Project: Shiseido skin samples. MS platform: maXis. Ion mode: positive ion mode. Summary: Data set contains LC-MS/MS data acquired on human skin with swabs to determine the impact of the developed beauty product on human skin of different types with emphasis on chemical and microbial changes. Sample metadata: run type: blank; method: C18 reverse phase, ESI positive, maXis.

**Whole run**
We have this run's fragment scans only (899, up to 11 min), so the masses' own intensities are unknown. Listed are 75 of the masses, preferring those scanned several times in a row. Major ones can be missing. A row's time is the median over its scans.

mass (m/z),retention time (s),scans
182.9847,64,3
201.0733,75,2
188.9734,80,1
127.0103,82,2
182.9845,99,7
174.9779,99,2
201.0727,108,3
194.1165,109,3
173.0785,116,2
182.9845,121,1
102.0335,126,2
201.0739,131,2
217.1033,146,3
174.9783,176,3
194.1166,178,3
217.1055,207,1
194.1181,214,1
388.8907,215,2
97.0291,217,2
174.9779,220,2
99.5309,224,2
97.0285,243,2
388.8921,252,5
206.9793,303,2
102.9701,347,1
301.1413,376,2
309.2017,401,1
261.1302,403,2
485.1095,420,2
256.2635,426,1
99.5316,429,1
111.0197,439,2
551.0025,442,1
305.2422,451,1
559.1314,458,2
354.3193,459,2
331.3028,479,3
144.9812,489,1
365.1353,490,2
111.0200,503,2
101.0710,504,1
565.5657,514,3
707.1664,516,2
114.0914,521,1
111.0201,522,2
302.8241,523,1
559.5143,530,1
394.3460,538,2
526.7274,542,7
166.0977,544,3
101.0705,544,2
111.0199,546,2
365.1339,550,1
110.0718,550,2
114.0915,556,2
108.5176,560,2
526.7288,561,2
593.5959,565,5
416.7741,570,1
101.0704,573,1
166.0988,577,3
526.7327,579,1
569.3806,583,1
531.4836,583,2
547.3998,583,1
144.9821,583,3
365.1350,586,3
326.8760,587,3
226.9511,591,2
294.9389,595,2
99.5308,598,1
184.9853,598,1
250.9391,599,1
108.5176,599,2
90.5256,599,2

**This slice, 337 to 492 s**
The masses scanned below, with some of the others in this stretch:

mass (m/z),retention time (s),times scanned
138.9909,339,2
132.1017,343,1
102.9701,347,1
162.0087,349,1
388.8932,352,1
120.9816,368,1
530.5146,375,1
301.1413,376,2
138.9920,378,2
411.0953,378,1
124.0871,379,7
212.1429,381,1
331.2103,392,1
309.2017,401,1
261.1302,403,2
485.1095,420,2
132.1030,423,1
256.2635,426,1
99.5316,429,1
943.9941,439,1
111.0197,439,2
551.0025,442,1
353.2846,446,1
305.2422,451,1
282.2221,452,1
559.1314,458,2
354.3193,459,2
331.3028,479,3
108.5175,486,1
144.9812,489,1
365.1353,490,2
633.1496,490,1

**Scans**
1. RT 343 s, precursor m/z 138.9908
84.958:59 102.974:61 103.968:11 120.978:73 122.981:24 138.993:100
Likely calcium adduct ion: CaCH7O5+.

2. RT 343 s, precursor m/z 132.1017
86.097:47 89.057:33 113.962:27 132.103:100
Ion C6H14NO2+, likely [M+H]+ of C6H13NO2; structure open.

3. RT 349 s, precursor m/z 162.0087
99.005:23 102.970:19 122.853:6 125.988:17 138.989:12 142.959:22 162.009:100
Reads as inorganic or metal-containing ion. This scan alone may not settle the call.

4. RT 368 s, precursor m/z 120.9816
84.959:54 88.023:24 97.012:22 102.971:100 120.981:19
Reads as inorganic or metal-containing ion. This scan alone may not settle the call.

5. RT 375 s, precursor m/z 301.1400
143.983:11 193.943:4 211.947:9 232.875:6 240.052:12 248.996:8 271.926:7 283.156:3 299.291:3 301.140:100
Composition C16H22NaO4+; not identified further. Another ion of the same compound would help confirm this.

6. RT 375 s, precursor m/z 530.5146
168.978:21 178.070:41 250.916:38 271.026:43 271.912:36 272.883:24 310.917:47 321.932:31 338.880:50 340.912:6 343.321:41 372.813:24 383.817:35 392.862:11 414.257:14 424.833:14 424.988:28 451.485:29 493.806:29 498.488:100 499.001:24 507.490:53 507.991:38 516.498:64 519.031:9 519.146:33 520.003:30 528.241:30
Best ion formula, uncertain: C32H68NO4+. Much of the strong signal is not assigned to this ion.

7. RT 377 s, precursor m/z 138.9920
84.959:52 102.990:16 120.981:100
Reads as inorganic or metal-containing ion.

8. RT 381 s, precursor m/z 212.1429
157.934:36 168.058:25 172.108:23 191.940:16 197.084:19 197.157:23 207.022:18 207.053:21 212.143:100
Best ion formula, uncertain: C15H18N+. This scan alone may not settle the call. Much of the strong signal is not assigned to this ion.

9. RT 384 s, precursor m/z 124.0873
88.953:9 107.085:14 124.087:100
Best ion formula, uncertain: C6H10N3+. This scan alone may not settle the call.

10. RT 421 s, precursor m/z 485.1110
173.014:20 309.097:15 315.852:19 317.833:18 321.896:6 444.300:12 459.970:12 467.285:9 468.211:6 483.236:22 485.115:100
Best ion formula, uncertain: C23H21F3N2NaO3S+. Another ion of the same compound would help confirm this.

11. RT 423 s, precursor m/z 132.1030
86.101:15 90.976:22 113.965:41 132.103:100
Best ion formula, uncertain: C6H14NO2+. This scan alone may not settle the call.

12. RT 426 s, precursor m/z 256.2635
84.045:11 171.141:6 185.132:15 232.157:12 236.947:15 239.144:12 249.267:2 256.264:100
Best ion formula, uncertain: C16H34NO+. This scan alone may not settle the call.

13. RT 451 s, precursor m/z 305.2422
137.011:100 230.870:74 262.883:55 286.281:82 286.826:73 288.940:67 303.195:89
Best ion formula, uncertain: C18H34NaO2+. Another ion of the same compound would help confirm this. Much of the strong signal is not assigned to this ion.

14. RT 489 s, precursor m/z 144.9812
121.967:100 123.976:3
Likely iron adduct ion: FeC3H7NO2+. This scan alone may not settle the call.

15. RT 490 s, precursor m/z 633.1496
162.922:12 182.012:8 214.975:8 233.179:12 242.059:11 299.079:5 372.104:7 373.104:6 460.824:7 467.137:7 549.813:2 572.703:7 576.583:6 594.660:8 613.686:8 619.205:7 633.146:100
Best ion formula, uncertain: C27H30NaO16+. This scan alone may not settle the call.

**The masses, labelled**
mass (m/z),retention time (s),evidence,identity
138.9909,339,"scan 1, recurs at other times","probably a calcium adduct ion (perhaps background, or a peak's tail)"
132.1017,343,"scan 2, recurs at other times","probably C6H13NO2 [M+H]+ (perhaps background, or a peak's tail)"
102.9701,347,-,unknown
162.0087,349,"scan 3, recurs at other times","probably an inorganic or metal-containing ion (perhaps background, or a peak's tail)"
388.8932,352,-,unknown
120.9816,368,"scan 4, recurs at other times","probably an inorganic or metal-containing ion (perhaps background, or a peak's tail)"
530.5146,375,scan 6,tentatively C32H68NO4+ (the spectrum may be mixed)
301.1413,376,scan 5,probably C16H22NaO4+
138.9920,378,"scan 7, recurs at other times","probably an inorganic or metal-containing ion (perhaps background, or a peak's tail)"
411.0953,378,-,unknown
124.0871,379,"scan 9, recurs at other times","tentatively C6H10N3+ (perhaps background, or a peak's tail)"
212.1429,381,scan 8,tentatively C15H18N+ (the spectrum may be mixed)
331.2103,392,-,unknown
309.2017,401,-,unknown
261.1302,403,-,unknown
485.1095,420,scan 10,tentatively C23H21F3N2NaO3S+
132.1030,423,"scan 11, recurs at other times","tentatively C6H14NO2+ (perhaps background, or a peak's tail)"
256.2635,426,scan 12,tentatively C16H34NO+
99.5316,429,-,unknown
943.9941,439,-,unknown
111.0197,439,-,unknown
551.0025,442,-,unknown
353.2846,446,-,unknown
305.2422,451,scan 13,tentatively C18H34NaO2+ (the spectrum may be mixed)
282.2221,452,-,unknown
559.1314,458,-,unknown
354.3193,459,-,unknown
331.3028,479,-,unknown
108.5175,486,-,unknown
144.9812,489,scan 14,probably an iron adduct ion
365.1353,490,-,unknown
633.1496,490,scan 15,tentatively C27H30NaO16+